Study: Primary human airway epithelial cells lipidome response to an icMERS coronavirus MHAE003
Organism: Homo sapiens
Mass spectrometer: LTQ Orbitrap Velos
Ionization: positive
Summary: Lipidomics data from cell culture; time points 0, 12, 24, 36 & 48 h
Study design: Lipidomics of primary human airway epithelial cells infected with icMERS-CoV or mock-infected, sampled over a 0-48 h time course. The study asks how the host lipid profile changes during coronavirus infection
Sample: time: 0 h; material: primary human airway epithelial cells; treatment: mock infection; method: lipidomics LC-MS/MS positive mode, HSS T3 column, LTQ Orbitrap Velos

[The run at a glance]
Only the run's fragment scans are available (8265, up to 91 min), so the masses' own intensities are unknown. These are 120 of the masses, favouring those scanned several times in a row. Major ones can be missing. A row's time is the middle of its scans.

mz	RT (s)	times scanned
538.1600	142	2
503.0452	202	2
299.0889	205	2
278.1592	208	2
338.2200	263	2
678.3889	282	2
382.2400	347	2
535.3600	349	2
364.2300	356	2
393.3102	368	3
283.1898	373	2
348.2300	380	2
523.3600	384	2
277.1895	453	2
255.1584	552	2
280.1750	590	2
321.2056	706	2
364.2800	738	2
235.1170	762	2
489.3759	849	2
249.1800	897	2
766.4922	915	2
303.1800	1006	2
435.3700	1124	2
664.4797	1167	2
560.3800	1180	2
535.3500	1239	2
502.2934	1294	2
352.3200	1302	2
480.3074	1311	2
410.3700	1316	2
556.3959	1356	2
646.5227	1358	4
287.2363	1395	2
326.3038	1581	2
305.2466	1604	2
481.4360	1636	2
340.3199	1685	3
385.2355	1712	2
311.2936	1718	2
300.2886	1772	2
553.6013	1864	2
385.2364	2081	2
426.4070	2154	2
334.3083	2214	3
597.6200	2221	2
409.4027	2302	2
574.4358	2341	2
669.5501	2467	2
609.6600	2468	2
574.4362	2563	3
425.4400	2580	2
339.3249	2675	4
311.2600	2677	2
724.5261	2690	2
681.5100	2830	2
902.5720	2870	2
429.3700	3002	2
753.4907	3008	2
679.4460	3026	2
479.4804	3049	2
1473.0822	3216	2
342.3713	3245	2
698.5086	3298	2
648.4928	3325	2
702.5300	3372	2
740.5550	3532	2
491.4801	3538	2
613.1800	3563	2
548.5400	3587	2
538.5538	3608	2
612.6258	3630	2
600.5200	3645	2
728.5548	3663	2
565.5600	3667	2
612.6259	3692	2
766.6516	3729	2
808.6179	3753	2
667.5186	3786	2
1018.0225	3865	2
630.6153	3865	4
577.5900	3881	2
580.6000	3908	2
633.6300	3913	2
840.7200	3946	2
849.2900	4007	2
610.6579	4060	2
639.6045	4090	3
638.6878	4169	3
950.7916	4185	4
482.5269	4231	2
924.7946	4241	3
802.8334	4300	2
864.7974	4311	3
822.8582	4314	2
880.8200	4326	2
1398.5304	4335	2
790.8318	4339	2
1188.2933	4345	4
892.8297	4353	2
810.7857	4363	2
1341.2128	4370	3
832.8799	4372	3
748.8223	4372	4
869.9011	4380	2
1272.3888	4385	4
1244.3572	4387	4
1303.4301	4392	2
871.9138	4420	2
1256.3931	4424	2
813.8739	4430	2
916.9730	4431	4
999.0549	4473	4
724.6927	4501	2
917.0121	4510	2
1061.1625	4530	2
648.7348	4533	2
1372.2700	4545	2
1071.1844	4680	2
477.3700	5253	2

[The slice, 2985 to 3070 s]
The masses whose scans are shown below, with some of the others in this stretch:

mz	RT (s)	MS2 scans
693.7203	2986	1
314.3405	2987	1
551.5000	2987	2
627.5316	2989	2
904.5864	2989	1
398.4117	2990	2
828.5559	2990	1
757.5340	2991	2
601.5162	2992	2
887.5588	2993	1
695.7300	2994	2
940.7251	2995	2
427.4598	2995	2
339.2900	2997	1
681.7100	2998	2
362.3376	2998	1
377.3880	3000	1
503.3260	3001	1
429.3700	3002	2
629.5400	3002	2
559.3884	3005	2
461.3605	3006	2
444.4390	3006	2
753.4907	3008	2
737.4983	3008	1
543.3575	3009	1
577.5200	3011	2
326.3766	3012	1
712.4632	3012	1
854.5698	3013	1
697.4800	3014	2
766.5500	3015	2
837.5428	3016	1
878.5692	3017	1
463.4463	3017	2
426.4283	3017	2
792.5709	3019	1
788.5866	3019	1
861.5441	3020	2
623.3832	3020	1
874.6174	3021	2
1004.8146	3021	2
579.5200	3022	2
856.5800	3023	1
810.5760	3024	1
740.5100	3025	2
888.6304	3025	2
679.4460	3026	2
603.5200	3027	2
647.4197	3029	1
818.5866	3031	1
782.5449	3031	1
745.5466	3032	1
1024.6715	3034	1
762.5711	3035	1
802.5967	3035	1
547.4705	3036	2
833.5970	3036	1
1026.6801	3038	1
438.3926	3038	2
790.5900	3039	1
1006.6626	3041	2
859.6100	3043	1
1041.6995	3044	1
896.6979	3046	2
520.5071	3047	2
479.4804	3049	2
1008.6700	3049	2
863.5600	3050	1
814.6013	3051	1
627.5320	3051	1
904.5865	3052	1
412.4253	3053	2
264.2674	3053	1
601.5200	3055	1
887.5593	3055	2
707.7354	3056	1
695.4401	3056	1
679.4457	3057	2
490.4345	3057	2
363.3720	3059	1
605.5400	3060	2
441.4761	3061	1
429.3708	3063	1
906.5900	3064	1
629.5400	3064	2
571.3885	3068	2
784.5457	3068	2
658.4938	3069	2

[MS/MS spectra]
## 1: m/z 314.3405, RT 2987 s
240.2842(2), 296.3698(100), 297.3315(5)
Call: Best ion formula, uncertain: C20H44NO+. A better scan would help confirm this. Some main peaks are unassigned, so the spectrum may be mixed.

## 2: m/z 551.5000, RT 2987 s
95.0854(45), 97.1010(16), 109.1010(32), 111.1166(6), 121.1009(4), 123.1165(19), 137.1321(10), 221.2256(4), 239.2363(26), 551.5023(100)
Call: The ion is C35H67O4+. A better scan would help confirm this. (p = 0.91).
Peak assignments:
95.0854: C7H11+
97.1010: C7H13+
109.1010: C8H13+
111.1166: C8H15+
121.1009: C9H13+
123.1165: C9H15+
137.1321: C10H17+
221.2256: C16H29+
239.2363: C16H31O+
551.5023: precursor

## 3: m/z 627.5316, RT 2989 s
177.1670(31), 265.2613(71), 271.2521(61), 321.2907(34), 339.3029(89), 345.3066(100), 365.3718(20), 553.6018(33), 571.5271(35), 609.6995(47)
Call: Best ion formula, uncertain: C41H71O4+. Some main peaks are unassigned, so the spectrum may be mixed.

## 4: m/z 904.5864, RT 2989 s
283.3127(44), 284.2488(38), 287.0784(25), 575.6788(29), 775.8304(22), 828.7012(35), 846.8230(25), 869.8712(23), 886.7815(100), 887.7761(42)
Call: Best ion formula, uncertain: C47H87NO13P+. Some main peaks are unassigned, so the spectrum may be mixed.

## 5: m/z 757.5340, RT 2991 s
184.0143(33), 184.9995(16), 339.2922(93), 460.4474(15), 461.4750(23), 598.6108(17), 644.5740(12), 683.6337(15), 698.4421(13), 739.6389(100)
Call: Best ion formula, uncertain: C42H78O9P+.

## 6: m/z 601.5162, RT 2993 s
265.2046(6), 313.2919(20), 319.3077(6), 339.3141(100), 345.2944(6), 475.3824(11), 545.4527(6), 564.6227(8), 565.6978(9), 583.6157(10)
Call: Best ion formula, uncertain: C39H69O4+. Some main peaks are unassigned, so the spectrum may be mixed.

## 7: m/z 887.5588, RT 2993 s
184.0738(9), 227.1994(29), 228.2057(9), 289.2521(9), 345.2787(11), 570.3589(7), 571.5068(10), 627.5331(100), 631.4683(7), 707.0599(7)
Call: Probably PI 38:4, C47H83O13P, as [M+H]+. (p = 0.75).
Peak assignments:
227.1994: C14H27O2+
289.2521: C20H33O+
345.2787: C23H37O2+
571.5068: C38H67O3+
627.5331: C41H71O4+
631.4683: C35H68O7P+

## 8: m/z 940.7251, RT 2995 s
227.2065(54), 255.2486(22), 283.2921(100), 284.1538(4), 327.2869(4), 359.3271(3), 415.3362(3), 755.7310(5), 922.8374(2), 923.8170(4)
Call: The ion is C50H102NO14+. A better scan would help confirm this. Some main peaks are unassigned, so the spectrum may be mixed.

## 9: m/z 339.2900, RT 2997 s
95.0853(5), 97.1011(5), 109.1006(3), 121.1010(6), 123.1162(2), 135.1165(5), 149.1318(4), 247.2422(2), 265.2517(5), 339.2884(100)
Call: Ion C21H39O3+, likely [M+H-H2O]+ of C21H40O4; structure open. (p = 0.79).
Peak assignments:
95.0853: C7H11+
97.1011: C7H13+
109.1006: C8H13+
121.1010: C9H13+
123.1162: C9H15+
135.1165: C10H15+
149.1318: C11H17+
247.2422: C18H31+ loss of C3H8O3
265.2517: C18H33O+ loss of C3H6O2
339.2884: precursor

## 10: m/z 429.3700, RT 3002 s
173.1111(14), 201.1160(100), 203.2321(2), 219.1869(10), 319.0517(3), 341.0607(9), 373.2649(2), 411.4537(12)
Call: Best ion formula, uncertain: C29H49O2+. A better scan would help confirm this. Some main peaks are unassigned, so the spectrum may be mixed.

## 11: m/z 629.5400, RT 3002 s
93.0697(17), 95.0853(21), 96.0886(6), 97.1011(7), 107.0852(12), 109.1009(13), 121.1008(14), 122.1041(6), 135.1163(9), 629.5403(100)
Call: Fragments with one fitting formula: 135.1163 C10H15+, 121.1008 C9H13+, 109.1009 C8H13+, 107.0852 C8H11+, 97.1011 C7H13+, 95.0853 C7H11+, 93.0697 C7H9+.

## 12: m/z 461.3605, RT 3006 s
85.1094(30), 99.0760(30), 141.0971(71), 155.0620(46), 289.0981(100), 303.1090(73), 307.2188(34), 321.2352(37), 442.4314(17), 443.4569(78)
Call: The ion is C29H49O4+. A better scan would help confirm this. Some main peaks are unassigned, so the spectrum may be mixed.

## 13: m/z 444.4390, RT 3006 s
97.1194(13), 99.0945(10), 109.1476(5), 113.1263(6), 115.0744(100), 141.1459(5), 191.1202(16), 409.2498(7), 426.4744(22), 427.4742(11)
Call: Ion C27H58NO3+, likely [M+NH4]+ of C27H54O3; structure open. (p = 0.75).
Peak assignments:
115.0744: C6H11O2+
Ranked candidates for C27H54O3 [M+NH4]+:
7-hydroxyheptacosanoic acid, CCCCCCCCCCCCCCCCCCCCC(O)CCCCCC(=O)O, p=0.10
decyl 8-hydroxyheptadecanoate, CCCCCCCCCCOC(=O)CCCCCCC(O)CCCCCCCCC, p=0.08
pentadecyl 7-hydroxydodecanoate, CCCCCCCCCCCCCCCOC(=O)CCCCCC(O)CCCCC, p=0.08
octyl 10-hydroxy-9-methyloctadecanoate, CCCCCCCCOC(=O)CCCCCCCC(C)C(O)CCCCCCCC, p=0.07
undecyl 12-hydroxyhexadecanoate, CCCCCCCCCCCOC(=O)CCCCCCCCCCC(O)CCCC, p=0.04
other, p=0.63

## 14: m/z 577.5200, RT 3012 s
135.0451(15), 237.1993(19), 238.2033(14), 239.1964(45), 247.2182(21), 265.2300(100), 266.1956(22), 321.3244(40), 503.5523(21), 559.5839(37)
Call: The ion is C37H69O4+. A better scan would help confirm this. Some main peaks are unassigned, so the spectrum may be mixed.

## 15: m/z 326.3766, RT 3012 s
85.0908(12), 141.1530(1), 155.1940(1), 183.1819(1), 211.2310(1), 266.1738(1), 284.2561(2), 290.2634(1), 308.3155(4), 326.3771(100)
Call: Best ion formula, uncertain: C22H48N+.

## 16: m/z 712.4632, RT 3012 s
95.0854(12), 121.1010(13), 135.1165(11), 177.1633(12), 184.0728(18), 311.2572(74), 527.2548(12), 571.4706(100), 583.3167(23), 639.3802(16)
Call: Fragments with one fitting formula: 135.1165 C10H15+, 121.1010 C9H13+, 95.0854 C7H11+.

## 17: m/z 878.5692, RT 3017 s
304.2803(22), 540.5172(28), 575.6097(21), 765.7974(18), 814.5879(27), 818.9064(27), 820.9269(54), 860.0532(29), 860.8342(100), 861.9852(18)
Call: Best ion formula, uncertain: C45H85NO13P+. This ion alone may not settle the call. Some main peaks are unassigned, so the spectrum may be mixed.

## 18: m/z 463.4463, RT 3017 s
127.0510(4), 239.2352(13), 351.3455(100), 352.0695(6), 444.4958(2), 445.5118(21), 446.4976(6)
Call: Ion C27H55N6+, likely [M+H]+ of C27H54N6; structure open. A better scan would help confirm this. (p = 0.76).
Peak assignments:
351.3455: C21H43N4+
Ranked candidates for C27H54N6 [M+H]+:
CC(C)(C)CC(C)(C)Nc1nc(NC(C)(C)CC(C)(C)C)nc(NC(C)(C)CC(C)(C)C)n1, p=0.17
CCCCCC(C)(C)Nc1nc(NC(C)(C)CCCCC)nc(NC(C)(C)CCCCC)n1, p=0.06
CCCCC(CC)CNc1nc(NCC(CC)CCCC)nc(NCC(CC)CCCC)n1, p=0.05
CCCCCC(C)(C)Nc1nc(N)nc(N(C(C)(C)CCCCC)C(C)(C)CCCCC)n1, p=0.05
other, p=0.67

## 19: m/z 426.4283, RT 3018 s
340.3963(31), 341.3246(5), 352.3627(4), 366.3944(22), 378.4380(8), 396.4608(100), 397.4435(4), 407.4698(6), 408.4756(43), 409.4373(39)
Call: The ion is C27H56NO2+. A better scan would help confirm this. Some main peaks are unassigned, so the spectrum may be mixed.

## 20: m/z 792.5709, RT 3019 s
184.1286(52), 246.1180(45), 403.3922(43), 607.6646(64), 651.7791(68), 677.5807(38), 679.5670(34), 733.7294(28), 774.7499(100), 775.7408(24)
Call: Best ion formula, uncertain: C42H83NO10P+. Some main peaks are unassigned, so the spectrum may be mixed.

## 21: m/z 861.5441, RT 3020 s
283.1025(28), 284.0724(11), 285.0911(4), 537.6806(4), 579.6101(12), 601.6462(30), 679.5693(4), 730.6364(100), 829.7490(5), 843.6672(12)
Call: Best ion formula, uncertain: C45H82O13P+. This ion alone may not settle the call. Some main peaks are unassigned, so the spectrum may be mixed.

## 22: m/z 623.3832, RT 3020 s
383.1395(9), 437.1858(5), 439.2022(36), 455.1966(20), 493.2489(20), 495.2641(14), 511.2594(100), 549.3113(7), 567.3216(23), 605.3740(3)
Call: Formula candidates: C38H56O5P+, score 0.35. Losses from the precursor: C4H8 to 567.3216.

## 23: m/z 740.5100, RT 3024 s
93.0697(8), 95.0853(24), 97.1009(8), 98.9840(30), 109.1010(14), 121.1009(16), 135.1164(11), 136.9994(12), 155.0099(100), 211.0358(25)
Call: Fragments with one fitting formula: 135.1164 C10H15+, 121.1009 C9H13+, 109.1010 C8H13+, 97.1009 C7H13+, 95.0853 C7H11+, 93.0697 C7H9+.

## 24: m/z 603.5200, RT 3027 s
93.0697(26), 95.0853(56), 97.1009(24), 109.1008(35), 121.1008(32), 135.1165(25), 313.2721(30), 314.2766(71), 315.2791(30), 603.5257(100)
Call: Best ion formula, uncertain: C39H69O4+. What was isolated is the M+2 isotope of that ion. (p = 0.52)

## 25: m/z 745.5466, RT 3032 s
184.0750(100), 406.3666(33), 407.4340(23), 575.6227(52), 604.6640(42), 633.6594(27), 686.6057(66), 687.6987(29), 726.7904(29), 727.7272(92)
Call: Probably PC 32:3, C40H74NO8P, as [M+NH4]+. Some main peaks are unassigned, so the spectrum may be mixed.

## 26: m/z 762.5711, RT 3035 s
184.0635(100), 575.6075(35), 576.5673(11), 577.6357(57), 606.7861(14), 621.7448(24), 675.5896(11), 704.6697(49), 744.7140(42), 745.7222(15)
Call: Best ion formula, uncertain: C40H81N3O8P+. This ion alone may not settle the call. (p = 0.70).
Peak assignments:
576.5673: C38H74NO2+
577.6357: C39H81N2+

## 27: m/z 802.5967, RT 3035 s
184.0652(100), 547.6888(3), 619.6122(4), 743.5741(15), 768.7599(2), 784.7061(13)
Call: Best ion formula, uncertain: C44H85NO9P+. A better scan would help confirm this. (p = 0.55)

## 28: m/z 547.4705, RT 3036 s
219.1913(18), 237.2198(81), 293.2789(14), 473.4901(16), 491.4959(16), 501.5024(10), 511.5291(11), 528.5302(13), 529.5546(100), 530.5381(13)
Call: Best ion formula, uncertain: C35H63O4+. Some main peaks are unassigned, so the spectrum may be mixed.

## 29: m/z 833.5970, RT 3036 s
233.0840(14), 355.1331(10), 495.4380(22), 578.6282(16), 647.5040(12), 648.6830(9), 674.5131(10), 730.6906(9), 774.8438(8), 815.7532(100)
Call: Best ion formula, uncertain: C44H86N2O10P+. This ion alone may not settle the call.

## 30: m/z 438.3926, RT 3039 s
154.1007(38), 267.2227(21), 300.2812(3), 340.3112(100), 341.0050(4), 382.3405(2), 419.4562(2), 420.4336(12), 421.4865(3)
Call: The ion is C27H52NO3+. A better scan would help confirm this. (p = 0.96).
Peak assignments:
340.3112: C25H40+•

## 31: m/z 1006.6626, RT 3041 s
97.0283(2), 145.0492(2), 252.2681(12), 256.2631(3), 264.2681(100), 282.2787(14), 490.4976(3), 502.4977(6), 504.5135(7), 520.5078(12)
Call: Ion C52H96NO17+, likely [M+H-H2O]+ of C52H97NO18; structure open. (p = 0.98). Likely class: Sphingolipids.
Peak assignments:
252.2681: C17H34N+
264.2681: C18H34N+
282.2787: C18H36NO+
502.4977: C34H64NO+
504.5135: C34H66NO+
Ranked candidates for C52H97NO18 [M+H-H2O]+:
CCCCCCCCCCCCCC=CC(O)C(COC1OC(CO)C(OC2OC(CO)C(OC3OC(CO)C(O)C(O)C3O)C(O)C2O)C(O)C1O)NC(=O)CCCCCCCCCCCCCCC, p=0.24
iGb3Cer d18:1/16:0, CCCCCCCCCCCCCC=CC(O)C(COC1OC(CO)C(OC2OC(CO)C(O)C(OC3OC(CO)C(O)C(O)C3O)C2O)C(O)C1O)NC(=O)CCCCCCCCCCCCCCC, p=0.06
CCCCCCCCCCCCCC=CC(O)C(COC1OC(COC2OC(COC3OC(CO)C(O)C(O)C3O)C(O)C(O)C2O)C(O)C(O)C1O)NC(=O)CCCCCCCCCCCCCCC, p=0.04
other, p=0.66

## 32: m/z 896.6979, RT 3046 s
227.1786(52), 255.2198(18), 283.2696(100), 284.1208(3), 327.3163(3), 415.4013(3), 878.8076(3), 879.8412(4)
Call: Best ion formula, uncertain: C48H98NO13+. A better scan would help confirm this. Some main peaks are unassigned, so the spectrum may be mixed.

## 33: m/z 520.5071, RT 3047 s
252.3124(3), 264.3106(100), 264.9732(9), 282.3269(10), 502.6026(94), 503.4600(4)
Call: The ion is C34H66NO2+. A better scan would help confirm this. Some main peaks are unassigned, so the spectrum may be mixed.

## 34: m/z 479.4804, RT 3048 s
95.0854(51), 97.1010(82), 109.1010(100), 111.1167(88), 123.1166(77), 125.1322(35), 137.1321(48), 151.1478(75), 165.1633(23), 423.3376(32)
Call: Formula candidates: C32H63O2+, score 0.56. If C32H63O2+: assigned product ions: 165.1633 C12H21+, 151.1478 C11H19+, 137.1321 C10H17+, 125.1322 C9H17+, 123.1166 C9H15+, 111.1167 C8H15+, 109.1010 C8H13+, 97.1010 C7H13+, 95.0854 C7H11+.

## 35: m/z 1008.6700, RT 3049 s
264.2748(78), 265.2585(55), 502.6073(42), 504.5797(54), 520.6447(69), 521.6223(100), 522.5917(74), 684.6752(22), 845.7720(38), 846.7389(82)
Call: Best ion formula, uncertain: C52H96NO17+. What was isolated is the M+2 isotope of that ion.

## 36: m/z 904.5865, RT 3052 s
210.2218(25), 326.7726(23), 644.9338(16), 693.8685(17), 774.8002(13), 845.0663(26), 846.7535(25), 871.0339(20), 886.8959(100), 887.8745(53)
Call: Best ion formula, uncertain: C47H87NO13P+. Some main peaks are unassigned, so the spectrum may be mixed.

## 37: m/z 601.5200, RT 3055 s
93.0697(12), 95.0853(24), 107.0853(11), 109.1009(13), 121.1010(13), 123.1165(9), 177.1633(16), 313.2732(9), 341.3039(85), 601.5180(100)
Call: Best ion formula, uncertain: C39H69O4+.
Peak assignments:
93.0697: C7H9+
95.0853: C7H11+
107.0853: C8H11+
109.1009: C8H13+
121.1010: C9H13+
123.1165: C9H15+
177.1633: C13H21+
313.2732: C19H37O3+
341.3039: C21H41O3+
601.5180: precursor

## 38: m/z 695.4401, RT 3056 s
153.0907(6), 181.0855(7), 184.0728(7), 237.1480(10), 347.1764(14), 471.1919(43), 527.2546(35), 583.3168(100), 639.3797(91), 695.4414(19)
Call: Formula candidates: C42H64O6P+, score 0.11. Losses from the precursor: C4H8 to 639.3797.

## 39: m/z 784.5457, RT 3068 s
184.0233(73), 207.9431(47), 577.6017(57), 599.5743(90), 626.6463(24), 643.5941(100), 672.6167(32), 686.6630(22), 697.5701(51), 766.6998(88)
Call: The ion is C43H79NO9P+. A better scan would help confirm this. Some main peaks are unassigned, so the spectrum may be mixed.

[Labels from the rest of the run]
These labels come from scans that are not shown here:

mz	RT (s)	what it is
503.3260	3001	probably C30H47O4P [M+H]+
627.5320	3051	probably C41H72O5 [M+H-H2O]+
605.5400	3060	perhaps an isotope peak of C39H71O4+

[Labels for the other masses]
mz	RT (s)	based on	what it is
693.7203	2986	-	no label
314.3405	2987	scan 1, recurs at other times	tentatively C20H44NO+ (the spectrum may be mixed) (perhaps background, or a peak's tail)
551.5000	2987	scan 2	probably C35H67O4+
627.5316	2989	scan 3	tentatively C41H71O4+ (the spectrum may be mixed)
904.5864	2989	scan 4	tentatively C47H87NO13P+ (the spectrum may be mixed)
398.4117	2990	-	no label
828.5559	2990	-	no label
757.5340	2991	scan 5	tentatively C42H78O9P+
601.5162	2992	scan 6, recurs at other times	tentatively C39H69O4+ (the spectrum may be mixed) (perhaps background, or a peak's tail)
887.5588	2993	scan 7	likely PI 38:4, C47H83O13P [M+H]+
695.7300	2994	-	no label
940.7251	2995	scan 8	probably C50H102NO14+ (the spectrum may be mixed)
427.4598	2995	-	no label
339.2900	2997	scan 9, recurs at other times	probably C21H40O4 [M+H-H2O]+ (perhaps background, or a peak's tail)
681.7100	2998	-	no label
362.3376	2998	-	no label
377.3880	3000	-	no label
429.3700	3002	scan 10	tentatively C29H49O2+ (the spectrum may be mixed)
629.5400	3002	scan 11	no label
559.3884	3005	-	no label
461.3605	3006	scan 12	probably C29H49O4+ (the spectrum may be mixed)
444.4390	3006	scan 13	probably C27H54O3 [M+NH4]+
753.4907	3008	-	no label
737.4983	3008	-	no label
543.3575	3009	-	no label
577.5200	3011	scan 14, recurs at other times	probably C37H69O4+ (the spectrum may be mixed) (perhaps background, or a peak's tail)
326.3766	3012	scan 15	tentatively C22H48N+
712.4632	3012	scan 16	no label
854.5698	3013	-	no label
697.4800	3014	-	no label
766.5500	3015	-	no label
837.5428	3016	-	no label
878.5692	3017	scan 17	tentatively C45H85NO13P+ (the spectrum may be mixed)
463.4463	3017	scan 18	probably C27H54N6 [M+H]+
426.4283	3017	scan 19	probably C27H56NO2+ (the spectrum may be mixed)
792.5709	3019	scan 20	tentatively C42H83NO10P+ (the spectrum may be mixed)
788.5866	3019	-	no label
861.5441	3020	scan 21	tentatively C45H82O13P+ (the spectrum may be mixed)
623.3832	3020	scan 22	no label
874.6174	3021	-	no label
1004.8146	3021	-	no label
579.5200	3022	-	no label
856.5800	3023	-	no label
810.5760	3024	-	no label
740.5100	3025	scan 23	no label
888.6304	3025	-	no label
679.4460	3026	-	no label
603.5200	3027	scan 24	perhaps an isotope peak of C39H69O4+
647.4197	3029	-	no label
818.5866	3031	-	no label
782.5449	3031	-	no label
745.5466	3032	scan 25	likely PC 32:3, C40H74NO8P [M+NH4]+ (the spectrum may be mixed)
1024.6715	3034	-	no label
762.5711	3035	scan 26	tentatively C40H81N3O8P+
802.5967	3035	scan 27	tentatively C44H85NO9P+
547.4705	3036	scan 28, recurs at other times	tentatively C35H63O4+ (the spectrum may be mixed) (perhaps background, or a peak's tail)
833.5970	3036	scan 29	tentatively C44H86N2O10P+
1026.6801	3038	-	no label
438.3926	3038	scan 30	probably C27H52NO3+
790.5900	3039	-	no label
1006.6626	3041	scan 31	probably C52H97NO18 [M+H-H2O]+
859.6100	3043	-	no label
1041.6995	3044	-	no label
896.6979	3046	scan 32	tentatively C48H98NO13+ (the spectrum may be mixed)
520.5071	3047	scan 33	probably C34H66NO2+ (the spectrum may be mixed)
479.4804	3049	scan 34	no label
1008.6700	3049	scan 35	perhaps an isotope peak of C52H96NO17+
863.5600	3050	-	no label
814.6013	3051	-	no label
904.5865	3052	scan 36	tentatively C47H87NO13P+ (the spectrum may be mixed)
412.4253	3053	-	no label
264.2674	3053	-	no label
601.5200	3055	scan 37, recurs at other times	tentatively C39H69O4+ (perhaps background, or a peak's tail)
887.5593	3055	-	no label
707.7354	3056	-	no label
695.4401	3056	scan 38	no label
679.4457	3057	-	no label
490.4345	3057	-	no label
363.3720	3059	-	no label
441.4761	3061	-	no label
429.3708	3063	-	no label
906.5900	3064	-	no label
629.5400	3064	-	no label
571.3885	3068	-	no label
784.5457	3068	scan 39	probably C43H79NO9P+ (the spectrum may be mixed)
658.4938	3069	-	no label